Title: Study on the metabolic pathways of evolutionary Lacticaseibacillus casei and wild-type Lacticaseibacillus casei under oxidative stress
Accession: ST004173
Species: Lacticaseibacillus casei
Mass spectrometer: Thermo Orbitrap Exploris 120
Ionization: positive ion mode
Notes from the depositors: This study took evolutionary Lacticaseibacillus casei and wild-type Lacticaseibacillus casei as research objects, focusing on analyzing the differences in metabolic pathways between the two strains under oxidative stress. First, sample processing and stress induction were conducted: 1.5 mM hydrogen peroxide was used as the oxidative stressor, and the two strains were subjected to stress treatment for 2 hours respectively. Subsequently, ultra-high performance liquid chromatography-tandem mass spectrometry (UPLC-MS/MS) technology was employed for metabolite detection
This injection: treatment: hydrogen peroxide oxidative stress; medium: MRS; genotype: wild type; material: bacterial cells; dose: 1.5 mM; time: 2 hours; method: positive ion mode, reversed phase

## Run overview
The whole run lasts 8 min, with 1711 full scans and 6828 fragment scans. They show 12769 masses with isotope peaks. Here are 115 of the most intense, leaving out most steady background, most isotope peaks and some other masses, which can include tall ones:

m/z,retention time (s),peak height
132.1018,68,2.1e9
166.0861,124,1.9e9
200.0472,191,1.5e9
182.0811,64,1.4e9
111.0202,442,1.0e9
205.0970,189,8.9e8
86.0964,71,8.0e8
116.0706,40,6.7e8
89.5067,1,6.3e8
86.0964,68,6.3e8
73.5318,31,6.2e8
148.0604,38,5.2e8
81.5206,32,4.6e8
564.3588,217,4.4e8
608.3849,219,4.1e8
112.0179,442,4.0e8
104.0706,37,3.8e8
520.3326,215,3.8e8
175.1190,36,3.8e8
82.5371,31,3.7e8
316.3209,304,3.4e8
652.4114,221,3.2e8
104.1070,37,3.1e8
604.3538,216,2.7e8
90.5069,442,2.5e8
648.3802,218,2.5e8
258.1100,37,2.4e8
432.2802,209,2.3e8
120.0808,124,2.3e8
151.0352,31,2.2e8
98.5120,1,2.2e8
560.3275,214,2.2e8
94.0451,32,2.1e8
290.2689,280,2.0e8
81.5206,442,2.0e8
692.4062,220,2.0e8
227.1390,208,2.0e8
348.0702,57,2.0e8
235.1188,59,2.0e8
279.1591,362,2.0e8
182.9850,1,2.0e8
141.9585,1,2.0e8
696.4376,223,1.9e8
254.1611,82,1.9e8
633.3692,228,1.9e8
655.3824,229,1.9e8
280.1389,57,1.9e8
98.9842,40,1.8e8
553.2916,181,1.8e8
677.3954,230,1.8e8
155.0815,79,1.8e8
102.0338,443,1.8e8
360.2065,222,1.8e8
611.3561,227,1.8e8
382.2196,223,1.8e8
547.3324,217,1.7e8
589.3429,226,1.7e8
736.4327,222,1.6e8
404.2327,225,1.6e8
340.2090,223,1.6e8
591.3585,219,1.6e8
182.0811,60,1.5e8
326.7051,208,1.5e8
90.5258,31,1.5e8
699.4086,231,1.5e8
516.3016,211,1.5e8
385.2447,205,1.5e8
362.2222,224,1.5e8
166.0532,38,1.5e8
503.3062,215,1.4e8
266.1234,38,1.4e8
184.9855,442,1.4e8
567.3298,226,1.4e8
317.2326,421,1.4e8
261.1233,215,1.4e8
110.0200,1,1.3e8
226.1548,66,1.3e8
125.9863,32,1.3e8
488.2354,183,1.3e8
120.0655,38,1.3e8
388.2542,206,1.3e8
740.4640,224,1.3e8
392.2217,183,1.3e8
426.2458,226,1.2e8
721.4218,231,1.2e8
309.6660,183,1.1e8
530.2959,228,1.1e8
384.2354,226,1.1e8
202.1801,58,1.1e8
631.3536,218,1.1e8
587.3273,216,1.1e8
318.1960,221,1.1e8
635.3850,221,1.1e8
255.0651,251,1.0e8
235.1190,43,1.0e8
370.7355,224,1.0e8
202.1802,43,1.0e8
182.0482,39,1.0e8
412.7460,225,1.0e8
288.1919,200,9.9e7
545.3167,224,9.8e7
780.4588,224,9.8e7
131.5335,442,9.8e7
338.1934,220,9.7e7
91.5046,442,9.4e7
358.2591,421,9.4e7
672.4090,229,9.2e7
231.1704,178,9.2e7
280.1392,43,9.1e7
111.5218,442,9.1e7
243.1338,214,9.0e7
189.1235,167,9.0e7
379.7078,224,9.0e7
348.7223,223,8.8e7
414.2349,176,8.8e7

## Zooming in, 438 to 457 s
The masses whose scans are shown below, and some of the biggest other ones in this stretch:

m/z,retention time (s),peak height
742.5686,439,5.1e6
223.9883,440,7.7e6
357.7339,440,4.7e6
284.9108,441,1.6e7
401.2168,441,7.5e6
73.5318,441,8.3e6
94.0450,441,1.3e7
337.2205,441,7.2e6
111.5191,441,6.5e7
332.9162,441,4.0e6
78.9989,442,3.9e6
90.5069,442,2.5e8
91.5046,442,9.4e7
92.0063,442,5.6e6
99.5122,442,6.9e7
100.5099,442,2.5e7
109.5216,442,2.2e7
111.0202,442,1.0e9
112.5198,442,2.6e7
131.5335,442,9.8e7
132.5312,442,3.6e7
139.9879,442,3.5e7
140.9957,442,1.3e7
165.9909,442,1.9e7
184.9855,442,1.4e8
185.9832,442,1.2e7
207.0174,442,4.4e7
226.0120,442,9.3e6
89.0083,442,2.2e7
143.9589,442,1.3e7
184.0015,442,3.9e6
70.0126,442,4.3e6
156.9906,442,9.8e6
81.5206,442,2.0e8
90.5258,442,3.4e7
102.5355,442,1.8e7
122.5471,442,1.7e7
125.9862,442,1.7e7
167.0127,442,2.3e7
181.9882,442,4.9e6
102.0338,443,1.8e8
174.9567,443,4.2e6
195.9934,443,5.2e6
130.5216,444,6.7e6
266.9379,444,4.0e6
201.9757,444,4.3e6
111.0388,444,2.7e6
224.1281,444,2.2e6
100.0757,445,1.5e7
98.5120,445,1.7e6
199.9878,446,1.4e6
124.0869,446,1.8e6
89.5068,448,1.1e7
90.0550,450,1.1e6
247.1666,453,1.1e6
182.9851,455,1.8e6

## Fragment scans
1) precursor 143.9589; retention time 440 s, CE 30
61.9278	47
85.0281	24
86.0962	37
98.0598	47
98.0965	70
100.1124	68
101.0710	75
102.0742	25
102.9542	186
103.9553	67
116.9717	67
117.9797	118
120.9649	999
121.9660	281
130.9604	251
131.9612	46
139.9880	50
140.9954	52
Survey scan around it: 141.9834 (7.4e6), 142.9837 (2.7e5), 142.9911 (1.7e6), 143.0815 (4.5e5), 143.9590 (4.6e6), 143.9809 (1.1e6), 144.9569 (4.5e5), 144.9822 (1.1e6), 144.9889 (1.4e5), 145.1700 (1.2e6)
No formula scored well. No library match.

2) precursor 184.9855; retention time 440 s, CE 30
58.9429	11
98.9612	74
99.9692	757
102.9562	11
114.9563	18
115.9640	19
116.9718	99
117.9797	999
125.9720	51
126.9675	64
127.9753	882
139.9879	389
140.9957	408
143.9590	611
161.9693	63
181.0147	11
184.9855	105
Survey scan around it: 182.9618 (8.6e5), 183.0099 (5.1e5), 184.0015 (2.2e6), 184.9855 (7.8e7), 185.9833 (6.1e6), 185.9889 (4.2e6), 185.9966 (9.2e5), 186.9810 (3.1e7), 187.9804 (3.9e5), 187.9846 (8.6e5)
Reads as inorganic or metal-containing ion.

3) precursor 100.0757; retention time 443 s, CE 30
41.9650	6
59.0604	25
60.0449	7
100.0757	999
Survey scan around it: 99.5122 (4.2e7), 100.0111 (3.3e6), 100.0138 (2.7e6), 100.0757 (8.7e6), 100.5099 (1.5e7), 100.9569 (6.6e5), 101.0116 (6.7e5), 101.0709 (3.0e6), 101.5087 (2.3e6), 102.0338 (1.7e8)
Ion formula probably C5H10NO+. The spectrum may be mixed.

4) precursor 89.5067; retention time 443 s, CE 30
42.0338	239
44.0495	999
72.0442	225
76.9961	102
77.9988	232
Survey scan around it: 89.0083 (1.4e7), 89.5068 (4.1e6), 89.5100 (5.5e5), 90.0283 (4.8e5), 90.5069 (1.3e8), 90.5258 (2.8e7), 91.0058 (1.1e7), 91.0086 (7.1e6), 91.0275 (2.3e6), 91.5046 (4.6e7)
No formula scored well. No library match. The spectrum may be mixed.

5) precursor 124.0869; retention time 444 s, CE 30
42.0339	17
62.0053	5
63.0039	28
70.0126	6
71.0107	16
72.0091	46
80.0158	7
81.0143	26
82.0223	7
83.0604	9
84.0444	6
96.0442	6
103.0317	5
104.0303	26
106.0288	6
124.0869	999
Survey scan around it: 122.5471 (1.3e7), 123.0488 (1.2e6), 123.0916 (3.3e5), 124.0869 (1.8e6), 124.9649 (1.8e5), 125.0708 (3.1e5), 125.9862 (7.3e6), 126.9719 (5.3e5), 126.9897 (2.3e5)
Composition C6H10N3+; not identified further. A better scan would help confirm this.

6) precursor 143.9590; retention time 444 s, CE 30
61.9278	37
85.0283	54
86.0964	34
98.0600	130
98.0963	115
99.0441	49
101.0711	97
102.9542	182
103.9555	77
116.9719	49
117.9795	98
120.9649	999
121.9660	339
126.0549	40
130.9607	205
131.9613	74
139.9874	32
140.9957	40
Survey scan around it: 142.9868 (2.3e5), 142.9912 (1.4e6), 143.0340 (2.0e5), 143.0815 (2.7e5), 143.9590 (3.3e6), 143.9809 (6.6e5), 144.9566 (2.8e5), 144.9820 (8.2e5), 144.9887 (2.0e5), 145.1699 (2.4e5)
No formula scored well. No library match.

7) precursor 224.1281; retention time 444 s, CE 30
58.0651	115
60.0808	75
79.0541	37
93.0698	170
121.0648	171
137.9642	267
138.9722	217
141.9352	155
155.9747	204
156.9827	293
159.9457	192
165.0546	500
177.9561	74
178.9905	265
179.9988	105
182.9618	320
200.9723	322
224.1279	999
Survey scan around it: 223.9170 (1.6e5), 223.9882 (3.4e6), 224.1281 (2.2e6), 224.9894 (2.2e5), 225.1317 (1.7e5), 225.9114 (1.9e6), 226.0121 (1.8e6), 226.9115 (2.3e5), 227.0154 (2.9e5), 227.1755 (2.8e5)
Ion formula probably C12H18NO3+. Some main peaks are unassigned, so the spectrum may be mixed. The spectrum may be mixed.

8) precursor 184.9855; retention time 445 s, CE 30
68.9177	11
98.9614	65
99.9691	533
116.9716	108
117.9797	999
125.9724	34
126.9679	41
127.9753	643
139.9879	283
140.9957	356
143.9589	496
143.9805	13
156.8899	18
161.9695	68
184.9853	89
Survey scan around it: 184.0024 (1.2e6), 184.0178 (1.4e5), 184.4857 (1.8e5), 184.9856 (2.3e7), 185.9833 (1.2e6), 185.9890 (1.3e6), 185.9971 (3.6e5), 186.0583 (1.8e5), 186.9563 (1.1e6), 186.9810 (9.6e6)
Reads as inorganic or metal-containing ion.

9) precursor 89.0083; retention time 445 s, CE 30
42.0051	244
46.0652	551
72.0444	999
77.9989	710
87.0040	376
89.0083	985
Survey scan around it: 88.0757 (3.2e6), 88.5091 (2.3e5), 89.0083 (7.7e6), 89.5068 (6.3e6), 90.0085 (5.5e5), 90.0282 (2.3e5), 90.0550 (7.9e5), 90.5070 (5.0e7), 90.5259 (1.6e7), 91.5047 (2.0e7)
No formula scored well. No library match.

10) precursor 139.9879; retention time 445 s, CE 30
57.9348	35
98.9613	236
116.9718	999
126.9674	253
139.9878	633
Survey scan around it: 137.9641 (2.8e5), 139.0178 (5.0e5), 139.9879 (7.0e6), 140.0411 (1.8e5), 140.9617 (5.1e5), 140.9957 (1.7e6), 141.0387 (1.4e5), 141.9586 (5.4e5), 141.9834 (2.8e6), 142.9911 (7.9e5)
Reads as inorganic or metal-containing ion.

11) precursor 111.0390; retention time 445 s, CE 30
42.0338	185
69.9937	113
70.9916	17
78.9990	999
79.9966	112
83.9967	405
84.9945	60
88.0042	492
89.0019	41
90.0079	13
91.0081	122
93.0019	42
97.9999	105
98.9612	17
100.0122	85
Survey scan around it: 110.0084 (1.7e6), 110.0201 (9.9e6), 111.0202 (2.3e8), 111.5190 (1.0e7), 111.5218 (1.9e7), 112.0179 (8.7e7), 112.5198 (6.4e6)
Fragments with one fitting formula: 42.0338 C2H4N+. No formula scored well. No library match. The spectrum may be mixed.

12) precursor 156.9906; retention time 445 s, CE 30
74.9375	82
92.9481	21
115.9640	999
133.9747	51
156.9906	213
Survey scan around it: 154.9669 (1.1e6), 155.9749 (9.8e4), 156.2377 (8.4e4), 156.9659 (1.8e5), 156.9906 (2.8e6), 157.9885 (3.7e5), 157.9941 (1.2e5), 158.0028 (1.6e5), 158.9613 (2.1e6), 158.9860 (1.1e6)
Reads as inorganic or metal-containing ion.

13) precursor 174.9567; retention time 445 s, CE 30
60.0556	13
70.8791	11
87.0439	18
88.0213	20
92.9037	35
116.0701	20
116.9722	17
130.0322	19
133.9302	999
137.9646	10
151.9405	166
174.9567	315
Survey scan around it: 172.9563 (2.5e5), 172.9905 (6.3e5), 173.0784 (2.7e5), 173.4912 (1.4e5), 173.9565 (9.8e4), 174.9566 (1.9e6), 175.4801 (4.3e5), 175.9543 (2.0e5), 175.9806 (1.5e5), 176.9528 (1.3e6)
Reads as inorganic or metal-containing ion.

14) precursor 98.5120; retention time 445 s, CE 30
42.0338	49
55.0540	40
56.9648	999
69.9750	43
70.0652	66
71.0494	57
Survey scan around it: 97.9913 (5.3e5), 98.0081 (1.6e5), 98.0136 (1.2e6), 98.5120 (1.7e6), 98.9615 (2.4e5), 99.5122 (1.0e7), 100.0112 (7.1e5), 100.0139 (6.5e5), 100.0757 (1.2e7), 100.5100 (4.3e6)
No formula scored well. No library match. The spectrum may be mixed.

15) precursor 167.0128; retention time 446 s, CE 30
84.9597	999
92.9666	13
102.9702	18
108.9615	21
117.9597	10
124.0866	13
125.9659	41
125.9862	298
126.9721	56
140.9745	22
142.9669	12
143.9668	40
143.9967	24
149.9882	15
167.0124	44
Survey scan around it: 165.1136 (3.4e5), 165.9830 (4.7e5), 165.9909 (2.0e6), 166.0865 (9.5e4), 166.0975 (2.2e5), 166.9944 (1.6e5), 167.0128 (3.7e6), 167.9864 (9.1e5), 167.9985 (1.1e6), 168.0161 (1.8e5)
Reads as inorganic or metal-containing ion.

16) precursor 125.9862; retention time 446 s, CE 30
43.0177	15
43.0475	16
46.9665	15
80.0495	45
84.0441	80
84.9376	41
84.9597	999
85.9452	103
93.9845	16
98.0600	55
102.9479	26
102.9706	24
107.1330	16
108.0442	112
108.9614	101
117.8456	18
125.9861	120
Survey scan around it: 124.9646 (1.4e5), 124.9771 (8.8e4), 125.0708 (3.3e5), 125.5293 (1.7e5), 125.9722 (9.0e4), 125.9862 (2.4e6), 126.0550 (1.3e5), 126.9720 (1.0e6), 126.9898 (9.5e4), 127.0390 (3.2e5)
Likely calcium adduct ion: CaC3H4NO2+.

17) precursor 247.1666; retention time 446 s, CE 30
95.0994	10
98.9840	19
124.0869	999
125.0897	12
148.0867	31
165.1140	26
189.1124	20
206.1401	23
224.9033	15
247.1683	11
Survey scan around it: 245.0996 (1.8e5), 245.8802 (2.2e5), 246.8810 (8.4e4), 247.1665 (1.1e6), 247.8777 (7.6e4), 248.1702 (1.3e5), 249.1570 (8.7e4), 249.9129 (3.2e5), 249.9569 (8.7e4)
Ion formula probably C12H19N6+.
Annotated peaks: 247.1683: C12H19N6+ (precursor); 124.0869: C6H10N3+

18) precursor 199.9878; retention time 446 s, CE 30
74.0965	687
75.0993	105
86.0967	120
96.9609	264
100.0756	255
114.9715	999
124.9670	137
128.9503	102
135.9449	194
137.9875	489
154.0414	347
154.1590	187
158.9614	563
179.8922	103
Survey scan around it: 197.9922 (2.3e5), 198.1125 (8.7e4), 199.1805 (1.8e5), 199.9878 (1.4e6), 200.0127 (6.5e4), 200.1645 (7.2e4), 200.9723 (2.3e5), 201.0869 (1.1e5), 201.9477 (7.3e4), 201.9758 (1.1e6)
Reads as inorganic or metal-containing ion.

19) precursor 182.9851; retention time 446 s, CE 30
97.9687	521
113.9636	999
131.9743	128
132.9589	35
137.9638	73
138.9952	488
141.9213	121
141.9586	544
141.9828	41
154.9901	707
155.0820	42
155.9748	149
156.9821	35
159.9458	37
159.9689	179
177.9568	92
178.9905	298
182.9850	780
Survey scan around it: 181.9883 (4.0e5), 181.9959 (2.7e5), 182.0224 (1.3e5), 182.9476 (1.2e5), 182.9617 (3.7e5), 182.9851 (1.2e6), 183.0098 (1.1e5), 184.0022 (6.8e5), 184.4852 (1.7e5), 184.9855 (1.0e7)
Reads as inorganic or metal-containing ion.

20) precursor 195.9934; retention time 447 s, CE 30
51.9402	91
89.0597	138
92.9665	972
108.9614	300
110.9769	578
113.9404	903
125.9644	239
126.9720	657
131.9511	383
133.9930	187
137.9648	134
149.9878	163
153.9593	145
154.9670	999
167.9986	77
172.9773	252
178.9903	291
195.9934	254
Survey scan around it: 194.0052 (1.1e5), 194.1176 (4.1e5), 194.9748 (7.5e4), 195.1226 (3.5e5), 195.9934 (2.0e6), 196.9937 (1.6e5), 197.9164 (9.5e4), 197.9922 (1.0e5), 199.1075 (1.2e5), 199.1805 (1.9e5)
Reads as inorganic or metal-containing ion.

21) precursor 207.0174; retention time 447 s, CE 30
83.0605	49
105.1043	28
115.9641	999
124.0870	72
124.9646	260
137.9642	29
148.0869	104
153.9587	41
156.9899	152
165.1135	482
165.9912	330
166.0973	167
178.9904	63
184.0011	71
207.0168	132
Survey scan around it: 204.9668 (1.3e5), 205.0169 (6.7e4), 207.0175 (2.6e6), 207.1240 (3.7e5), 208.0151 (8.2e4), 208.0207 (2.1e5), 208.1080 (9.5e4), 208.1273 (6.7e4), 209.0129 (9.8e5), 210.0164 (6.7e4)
No formula scored well. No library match.

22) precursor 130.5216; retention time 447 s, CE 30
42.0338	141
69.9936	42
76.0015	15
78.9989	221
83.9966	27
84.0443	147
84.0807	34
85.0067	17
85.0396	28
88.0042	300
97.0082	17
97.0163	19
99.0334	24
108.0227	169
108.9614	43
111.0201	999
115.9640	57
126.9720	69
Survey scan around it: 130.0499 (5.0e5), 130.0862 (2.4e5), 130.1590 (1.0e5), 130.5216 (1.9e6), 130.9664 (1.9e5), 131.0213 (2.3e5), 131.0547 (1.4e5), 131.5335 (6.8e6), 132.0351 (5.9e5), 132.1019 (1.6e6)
No formula scored well. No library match.

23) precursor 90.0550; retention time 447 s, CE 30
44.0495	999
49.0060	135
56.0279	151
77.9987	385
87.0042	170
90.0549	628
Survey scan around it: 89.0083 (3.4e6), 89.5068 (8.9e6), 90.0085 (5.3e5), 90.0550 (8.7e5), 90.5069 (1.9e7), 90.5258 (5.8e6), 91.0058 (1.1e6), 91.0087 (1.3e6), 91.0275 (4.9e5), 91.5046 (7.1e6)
Ion C3H8NO2+, likely [M+H]+ of C3H7NO2; structure open. A better scan would help confirm this. The spectrum may be mixed.
Ranked candidates for C3H7NO2 [M+H]+: Alanine, CC(N)C(=O)O 0.25; something else 0.75
Annotated peaks: 90.0549: C3H8NO2+ (precursor); 44.0495: C2H6N+ (CH2O2 lost)

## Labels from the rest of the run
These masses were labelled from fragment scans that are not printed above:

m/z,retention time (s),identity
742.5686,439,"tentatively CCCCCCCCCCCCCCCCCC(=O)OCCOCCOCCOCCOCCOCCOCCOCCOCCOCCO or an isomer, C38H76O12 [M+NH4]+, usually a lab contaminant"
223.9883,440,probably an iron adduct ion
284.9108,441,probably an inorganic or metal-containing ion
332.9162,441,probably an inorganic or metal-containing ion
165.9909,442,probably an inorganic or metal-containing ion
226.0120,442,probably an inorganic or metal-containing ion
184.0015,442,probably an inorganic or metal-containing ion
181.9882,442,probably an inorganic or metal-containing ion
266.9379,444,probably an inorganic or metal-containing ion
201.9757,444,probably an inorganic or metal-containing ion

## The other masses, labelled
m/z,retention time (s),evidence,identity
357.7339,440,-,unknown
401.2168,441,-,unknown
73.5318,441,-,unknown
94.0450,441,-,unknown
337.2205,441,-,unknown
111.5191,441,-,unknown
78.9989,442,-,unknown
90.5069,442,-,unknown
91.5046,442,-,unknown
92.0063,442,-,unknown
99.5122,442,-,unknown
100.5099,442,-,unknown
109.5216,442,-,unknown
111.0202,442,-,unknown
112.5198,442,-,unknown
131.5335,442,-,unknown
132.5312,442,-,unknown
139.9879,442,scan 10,probably an inorganic or metal-containing ion
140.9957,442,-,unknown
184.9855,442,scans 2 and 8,probably an inorganic or metal-containing ion
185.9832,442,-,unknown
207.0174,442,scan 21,unknown
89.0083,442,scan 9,unknown
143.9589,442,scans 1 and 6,unknown
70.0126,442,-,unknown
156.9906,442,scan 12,probably an inorganic or metal-containing ion
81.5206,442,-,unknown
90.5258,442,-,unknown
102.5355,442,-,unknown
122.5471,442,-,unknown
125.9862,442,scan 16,probably a calcium adduct ion
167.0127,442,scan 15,probably an inorganic or metal-containing ion
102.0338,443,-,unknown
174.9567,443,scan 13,probably an inorganic or metal-containing ion
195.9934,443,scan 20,probably an inorganic or metal-containing ion
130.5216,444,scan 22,unknown
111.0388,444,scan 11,unknown
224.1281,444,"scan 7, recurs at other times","tentatively C12H18NO3+ (the spectrum may be mixed) (perhaps background, or a peak's tail)"
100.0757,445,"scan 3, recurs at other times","tentatively C5H10NO+ (the spectrum may be mixed) (perhaps background, or a peak's tail)"
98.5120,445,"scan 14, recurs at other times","unknown (perhaps background, or a peak's tail)"
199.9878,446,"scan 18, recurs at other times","probably an inorganic or metal-containing ion (perhaps background, or a peak's tail)"
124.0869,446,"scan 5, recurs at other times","probably C6H10N3+ (perhaps background, or a peak's tail)"
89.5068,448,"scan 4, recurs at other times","unknown (perhaps background, or a peak's tail)"
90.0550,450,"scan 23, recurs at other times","probably C3H7NO2 [M+H]+ (the spectrum may be mixed) (perhaps background, or a peak's tail)"
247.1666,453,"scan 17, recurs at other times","tentatively C12H19N6+ (perhaps background, or a peak's tail)"
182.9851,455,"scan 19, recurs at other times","probably an inorganic or metal-containing ion (perhaps background, or a peak's tail)"